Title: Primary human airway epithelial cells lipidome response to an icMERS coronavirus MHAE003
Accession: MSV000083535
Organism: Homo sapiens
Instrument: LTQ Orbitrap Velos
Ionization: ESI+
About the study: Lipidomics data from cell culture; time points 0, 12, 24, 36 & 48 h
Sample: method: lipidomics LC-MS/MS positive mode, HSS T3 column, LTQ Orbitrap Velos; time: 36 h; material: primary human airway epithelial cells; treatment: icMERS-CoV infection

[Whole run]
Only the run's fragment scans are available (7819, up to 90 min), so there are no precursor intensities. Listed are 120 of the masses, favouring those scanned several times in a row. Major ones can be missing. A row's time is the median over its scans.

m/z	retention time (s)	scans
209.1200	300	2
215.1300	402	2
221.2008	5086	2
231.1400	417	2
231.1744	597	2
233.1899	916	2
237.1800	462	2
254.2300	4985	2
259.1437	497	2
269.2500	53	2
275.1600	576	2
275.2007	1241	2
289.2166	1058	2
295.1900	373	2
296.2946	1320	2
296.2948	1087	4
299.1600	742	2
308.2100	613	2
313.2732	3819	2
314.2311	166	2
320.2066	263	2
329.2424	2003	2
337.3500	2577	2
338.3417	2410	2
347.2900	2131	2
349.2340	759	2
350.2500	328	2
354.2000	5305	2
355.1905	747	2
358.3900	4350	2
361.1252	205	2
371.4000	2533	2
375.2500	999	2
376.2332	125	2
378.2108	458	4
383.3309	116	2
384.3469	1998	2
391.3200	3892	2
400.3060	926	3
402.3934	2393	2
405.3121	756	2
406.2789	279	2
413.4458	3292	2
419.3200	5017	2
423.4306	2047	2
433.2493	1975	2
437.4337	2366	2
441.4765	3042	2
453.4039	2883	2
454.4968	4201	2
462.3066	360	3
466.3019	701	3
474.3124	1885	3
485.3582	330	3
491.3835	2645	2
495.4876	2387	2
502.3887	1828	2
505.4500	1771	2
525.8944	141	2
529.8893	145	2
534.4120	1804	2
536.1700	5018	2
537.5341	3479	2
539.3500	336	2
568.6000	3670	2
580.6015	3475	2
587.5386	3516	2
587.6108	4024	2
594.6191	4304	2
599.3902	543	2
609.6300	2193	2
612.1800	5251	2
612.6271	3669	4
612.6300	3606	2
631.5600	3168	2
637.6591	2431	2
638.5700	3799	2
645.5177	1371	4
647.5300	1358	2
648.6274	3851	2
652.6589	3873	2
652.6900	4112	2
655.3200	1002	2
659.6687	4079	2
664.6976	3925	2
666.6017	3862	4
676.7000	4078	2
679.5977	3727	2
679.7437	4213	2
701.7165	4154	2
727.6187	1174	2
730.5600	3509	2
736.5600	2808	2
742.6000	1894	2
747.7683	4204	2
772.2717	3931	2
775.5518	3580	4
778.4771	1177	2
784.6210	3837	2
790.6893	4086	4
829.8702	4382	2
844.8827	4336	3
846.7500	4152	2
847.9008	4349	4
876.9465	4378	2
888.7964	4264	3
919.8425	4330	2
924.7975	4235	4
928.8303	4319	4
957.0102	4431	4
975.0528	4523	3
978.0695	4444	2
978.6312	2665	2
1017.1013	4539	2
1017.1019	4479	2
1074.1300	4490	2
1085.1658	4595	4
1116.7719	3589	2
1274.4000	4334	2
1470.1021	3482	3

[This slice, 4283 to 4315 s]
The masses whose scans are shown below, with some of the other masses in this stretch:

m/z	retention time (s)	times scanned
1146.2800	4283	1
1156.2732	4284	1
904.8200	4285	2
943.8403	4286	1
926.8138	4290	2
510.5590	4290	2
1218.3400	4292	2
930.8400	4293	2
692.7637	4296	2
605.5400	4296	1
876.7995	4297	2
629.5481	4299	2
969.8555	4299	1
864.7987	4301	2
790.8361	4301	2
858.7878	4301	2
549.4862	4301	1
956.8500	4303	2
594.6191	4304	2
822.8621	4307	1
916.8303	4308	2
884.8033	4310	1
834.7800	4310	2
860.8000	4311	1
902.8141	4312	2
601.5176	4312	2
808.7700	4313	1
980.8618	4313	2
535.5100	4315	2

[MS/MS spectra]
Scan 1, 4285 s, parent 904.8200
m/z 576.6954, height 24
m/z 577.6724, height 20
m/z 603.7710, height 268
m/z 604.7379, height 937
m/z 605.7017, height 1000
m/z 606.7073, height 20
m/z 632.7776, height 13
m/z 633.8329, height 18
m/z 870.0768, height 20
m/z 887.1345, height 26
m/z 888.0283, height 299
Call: Ion formula probably C57H108NO6+. The selected precursor is its M+2 isotope peak.

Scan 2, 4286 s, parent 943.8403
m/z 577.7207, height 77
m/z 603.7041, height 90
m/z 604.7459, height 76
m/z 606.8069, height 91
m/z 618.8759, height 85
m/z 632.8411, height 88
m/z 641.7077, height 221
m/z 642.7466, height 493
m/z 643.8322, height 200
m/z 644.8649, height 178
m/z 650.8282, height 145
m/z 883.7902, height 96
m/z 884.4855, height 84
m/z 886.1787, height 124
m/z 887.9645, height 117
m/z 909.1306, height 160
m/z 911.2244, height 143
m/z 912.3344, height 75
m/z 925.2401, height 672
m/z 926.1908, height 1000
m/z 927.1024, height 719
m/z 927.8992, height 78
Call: Ion formula probably C59H111N2O6+. Another ion of the same compound would help confirm this.

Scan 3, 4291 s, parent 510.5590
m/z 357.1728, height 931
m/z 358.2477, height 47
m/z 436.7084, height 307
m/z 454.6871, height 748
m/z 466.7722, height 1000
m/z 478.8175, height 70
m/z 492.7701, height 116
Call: Ion formula C34H72NO+; adduct and structure open. A better scan would help confirm this.

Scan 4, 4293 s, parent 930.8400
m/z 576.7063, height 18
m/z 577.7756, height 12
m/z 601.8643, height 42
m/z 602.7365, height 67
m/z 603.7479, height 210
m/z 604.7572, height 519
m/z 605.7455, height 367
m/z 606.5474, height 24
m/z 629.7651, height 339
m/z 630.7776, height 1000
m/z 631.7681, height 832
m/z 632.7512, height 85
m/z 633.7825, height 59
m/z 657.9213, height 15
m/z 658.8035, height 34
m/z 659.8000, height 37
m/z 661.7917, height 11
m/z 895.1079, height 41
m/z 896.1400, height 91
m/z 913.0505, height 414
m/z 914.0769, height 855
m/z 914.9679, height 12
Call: Ion formula probably C59H110NO6+. The selected precursor is its M+2 isotope peak.

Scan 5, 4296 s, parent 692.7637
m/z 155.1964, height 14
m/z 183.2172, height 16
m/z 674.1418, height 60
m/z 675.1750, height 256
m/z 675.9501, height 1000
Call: Likely inorganic or metal-containing ion. A better scan would help confirm this. Confidence 0.56.

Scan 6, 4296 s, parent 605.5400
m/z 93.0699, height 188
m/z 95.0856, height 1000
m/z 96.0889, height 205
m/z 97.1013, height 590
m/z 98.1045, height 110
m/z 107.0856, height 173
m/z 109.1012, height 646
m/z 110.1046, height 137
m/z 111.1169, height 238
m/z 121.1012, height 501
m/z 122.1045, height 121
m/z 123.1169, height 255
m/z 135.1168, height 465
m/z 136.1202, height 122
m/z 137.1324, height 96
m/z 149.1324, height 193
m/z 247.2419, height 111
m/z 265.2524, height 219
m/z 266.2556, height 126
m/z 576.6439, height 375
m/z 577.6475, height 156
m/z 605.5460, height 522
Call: Small ions: 149.1324 C11H17+, 137.1324 C10H17+, 135.1168 C10H15+, 123.1169 C9H15+, 121.1012 C9H13+, 111.1169 C8H15+, 109.1012 C8H13+, 107.0856 C8H11+, 97.1013 C7H13+, 95.0856 C7H11+, 93.0699 C7H9+. Ranked ion formulas (unconfirmed): C39H74O2P+ 0.51; C41H69N2O+ 0.49. If right, neutral C39H73O2P, [M+H]+.

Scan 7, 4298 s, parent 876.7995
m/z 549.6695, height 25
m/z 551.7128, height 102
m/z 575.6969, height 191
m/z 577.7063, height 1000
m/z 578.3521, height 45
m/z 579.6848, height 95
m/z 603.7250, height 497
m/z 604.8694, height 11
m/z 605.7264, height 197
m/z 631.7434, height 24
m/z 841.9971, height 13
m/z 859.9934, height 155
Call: Ion formula C55H106NO6+; adduct and structure open. A better scan would help confirm this.

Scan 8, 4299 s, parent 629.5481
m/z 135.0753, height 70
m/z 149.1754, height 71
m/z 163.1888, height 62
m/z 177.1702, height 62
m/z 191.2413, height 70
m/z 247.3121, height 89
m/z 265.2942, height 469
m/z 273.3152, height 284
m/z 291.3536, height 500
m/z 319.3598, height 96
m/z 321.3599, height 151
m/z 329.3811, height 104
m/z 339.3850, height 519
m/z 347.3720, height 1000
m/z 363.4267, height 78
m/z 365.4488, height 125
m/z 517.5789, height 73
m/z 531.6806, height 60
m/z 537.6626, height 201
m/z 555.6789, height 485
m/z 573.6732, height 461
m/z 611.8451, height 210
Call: Ion formula C41H73O4+; adduct and structure open. A better scan would help confirm this.

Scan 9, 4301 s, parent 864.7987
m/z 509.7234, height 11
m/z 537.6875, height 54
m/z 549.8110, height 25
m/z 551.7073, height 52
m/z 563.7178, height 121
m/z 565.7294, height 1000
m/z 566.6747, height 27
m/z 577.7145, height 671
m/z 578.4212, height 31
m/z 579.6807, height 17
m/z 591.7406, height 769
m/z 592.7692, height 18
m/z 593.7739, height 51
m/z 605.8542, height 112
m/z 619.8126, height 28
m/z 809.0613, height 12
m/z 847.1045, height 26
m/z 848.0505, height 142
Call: Ion formula probably C54H106NO6+. A better scan would help confirm this.

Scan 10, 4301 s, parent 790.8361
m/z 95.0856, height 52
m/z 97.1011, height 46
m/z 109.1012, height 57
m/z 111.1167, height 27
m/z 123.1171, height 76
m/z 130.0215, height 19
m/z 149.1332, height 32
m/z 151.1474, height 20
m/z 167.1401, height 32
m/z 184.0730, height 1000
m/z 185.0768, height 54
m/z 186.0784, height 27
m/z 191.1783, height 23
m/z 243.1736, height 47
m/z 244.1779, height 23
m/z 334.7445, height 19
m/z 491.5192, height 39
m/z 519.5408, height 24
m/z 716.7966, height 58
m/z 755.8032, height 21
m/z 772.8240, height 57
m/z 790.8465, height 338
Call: Small ions: 123.1171 C9H15+, 109.1012 C8H13+, 95.0856 C7H11+.

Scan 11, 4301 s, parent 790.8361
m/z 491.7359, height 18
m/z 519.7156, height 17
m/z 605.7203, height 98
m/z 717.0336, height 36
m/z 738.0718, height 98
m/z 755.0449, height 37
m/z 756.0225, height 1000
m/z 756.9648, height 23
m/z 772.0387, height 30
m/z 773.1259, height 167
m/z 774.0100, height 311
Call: Ion formula probably C53H108NO2+. A better scan would help confirm this. Much of the strong signal is not assigned to this ion.

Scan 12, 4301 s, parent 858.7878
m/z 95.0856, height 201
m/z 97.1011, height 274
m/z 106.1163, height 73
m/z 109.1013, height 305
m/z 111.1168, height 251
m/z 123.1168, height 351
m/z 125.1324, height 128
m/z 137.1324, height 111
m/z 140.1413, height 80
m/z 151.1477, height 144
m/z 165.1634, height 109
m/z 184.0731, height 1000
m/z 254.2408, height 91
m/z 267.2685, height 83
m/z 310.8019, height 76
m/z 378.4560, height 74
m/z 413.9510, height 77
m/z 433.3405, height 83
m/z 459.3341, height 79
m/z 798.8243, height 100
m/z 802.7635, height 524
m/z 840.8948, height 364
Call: Small ions: 165.1634 C12H21+, 151.1477 C11H19+, 137.1324 C10H17+, 125.1324 C9H17+, 123.1168 C9H15+, 111.1168 C8H15+, 109.1013 C8H13+, 97.1011 C7H13+, 95.0856 C7H11+.

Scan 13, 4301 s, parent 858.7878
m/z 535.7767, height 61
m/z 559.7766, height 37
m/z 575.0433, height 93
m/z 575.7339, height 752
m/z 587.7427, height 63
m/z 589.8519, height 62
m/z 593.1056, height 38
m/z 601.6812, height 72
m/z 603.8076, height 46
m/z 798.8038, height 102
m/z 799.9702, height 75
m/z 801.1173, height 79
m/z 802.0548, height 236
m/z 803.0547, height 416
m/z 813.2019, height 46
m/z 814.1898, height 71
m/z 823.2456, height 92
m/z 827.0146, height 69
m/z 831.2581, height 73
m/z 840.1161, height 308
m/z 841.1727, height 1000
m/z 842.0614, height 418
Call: Ion formula probably C55H104NO5+. A better scan would help confirm this.

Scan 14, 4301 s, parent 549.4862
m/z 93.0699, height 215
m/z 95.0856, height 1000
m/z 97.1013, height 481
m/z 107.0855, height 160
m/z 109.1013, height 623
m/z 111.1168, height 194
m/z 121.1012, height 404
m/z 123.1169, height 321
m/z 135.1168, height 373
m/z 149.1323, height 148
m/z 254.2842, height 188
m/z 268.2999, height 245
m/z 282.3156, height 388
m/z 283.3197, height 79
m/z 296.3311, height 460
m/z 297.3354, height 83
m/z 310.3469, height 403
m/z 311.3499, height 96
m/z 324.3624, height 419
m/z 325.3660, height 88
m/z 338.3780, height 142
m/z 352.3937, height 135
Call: Ion formula probably C35H65O4+. Confidence 0.82.
Peak formulas, by exact mass:
93.0699 C7H9+
95.0856 C7H11+
97.1013 C7H13+
107.0855 C8H11+
109.1013 C8H13+
111.1168 C8H15+
121.1012 C9H13+
123.1169 C9H15+
135.1168 C10H15+
149.1323 C11H17+

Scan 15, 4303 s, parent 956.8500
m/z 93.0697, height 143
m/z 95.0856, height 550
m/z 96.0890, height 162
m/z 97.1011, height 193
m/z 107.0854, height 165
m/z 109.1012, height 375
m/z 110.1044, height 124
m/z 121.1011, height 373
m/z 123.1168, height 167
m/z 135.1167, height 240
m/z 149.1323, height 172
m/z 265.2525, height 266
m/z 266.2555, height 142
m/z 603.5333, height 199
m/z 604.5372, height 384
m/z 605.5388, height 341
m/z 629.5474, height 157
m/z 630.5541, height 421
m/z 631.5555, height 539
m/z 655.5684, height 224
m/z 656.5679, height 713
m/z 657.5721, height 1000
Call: Ion formula probably C61H112NO6+. The selected precursor is its M+2 isotope peak. Confidence 0.63.

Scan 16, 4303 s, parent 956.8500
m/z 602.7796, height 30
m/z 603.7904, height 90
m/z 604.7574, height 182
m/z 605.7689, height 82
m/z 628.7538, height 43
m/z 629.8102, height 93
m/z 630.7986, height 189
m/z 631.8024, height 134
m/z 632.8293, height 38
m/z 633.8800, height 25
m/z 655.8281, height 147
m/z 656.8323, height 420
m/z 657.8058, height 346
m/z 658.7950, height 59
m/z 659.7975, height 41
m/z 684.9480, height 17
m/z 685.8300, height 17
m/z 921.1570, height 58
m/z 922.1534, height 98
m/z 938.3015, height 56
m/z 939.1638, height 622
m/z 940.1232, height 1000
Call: Ion formula probably C61H112NO6+. The selected precursor is its M+2 isotope peak.

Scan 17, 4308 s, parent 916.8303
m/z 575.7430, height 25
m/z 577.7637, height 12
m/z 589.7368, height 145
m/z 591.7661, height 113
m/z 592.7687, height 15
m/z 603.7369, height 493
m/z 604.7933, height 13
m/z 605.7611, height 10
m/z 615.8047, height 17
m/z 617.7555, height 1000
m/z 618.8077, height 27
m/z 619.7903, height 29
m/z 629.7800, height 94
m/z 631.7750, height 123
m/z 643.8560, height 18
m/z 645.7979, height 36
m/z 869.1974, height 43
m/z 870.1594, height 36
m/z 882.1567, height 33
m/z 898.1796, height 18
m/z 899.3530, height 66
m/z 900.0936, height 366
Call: Ion formula probably C58H110NO6+.

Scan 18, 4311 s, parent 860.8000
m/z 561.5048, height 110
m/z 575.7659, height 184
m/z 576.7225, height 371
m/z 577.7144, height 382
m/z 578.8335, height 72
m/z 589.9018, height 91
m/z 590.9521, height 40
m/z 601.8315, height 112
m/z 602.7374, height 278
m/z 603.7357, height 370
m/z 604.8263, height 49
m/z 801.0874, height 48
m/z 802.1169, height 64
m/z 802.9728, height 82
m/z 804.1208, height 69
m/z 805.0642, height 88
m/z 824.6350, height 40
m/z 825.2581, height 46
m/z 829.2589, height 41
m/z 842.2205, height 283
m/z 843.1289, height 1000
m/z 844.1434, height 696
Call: Ion formula probably C55H106NO5+. A better scan would help confirm this.

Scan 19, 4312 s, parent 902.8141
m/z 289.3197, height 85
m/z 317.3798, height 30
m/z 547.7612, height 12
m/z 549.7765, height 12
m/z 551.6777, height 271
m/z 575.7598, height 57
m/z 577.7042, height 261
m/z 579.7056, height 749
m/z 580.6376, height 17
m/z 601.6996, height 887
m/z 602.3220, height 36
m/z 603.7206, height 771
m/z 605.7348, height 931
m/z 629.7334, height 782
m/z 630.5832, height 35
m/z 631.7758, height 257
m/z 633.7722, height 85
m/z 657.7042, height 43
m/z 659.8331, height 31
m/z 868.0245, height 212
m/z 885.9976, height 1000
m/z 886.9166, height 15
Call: Ion formula C57H108NO6+; adduct and structure open.

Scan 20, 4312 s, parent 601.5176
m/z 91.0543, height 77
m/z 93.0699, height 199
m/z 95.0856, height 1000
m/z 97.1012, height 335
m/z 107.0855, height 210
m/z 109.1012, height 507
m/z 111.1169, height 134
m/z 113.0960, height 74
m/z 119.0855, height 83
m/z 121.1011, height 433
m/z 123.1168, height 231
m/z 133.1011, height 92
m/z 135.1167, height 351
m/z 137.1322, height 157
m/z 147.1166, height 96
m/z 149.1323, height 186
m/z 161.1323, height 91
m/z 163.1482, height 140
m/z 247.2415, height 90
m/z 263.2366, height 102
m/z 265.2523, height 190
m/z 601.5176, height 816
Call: Ion C39H69O4+, likely [M+H-H2O]+ of C39H70O5; structure open. Confidence 0.84.
Peak formulas, by exact mass:
91.0543 C7H7+
93.0699 C7H9+
95.0856 C7H11+
97.1012 C7H13+
107.0855 C8H11+
109.1012 C8H13+
111.1169 C8H15+
113.0960 C7H13O+
119.0855 C9H11+
121.1011 C9H13+
123.1168 C9H15+
133.1011 C10H13+
135.1167 C10H15+
137.1322 C10H17+
147.1166 C11H15+
149.1323 C11H17+
161.1323 C12H17+
163.1482 C12H19+
247.2415 C18H31+
263.2366 C18H31O+
265.2523 C18H33O+
601.5176 precursor

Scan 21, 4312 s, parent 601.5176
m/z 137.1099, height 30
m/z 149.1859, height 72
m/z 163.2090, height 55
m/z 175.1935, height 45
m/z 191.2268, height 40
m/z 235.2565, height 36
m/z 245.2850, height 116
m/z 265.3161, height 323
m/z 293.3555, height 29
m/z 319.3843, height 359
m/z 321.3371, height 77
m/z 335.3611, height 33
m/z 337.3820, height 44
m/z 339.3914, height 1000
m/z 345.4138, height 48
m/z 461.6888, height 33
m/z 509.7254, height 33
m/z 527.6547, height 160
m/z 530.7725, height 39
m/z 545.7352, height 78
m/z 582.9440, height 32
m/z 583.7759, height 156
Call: Ion formula probably C39H69O4+. A better scan would help confirm this.

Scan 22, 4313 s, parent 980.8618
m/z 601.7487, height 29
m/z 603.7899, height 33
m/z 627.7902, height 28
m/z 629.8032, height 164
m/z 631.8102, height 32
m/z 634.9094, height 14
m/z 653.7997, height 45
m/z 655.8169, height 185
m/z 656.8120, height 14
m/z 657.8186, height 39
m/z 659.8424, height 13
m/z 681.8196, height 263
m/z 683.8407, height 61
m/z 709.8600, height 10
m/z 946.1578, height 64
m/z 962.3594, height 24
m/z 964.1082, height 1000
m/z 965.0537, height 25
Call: Ion formula probably C63H114NO6+. A better scan would help confirm this. Much of the strong signal is not assigned to this ion.

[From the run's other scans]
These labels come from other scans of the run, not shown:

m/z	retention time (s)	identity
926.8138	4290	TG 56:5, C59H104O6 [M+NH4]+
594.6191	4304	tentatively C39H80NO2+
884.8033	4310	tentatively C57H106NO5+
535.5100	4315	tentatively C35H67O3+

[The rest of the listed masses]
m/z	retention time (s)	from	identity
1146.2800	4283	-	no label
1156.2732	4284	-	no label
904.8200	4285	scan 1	perhaps an isotope peak of C57H108NO6+
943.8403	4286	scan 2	tentatively C59H111N2O6+
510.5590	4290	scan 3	probably C34H72NO+
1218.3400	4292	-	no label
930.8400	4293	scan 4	perhaps an isotope peak of C59H110NO6+
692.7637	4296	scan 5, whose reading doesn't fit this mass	no label
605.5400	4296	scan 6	no label
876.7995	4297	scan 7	probably C55H106NO6+
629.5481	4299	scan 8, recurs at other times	probably C41H73O4+ (perhaps background, or a peak's tail)
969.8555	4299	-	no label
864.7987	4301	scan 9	tentatively C54H106NO6+
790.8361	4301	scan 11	tentatively C53H108NO2+ (the spectrum may be mixed)
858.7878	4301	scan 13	tentatively C55H104NO5+
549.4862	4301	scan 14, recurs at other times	tentatively C35H65O4+ (perhaps background, or a peak's tail)
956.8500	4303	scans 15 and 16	perhaps an isotope peak of C61H112NO6+
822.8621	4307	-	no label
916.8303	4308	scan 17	tentatively C58H110NO6+
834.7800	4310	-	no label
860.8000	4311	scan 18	tentatively C55H106NO5+
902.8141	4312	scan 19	probably C57H108NO6+
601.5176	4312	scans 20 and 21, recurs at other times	probably C39H70O5 [M+H-H2O]+ (perhaps background, or a peak's tail)
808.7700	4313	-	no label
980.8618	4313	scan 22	tentatively C63H114NO6+ (the spectrum may be mixed)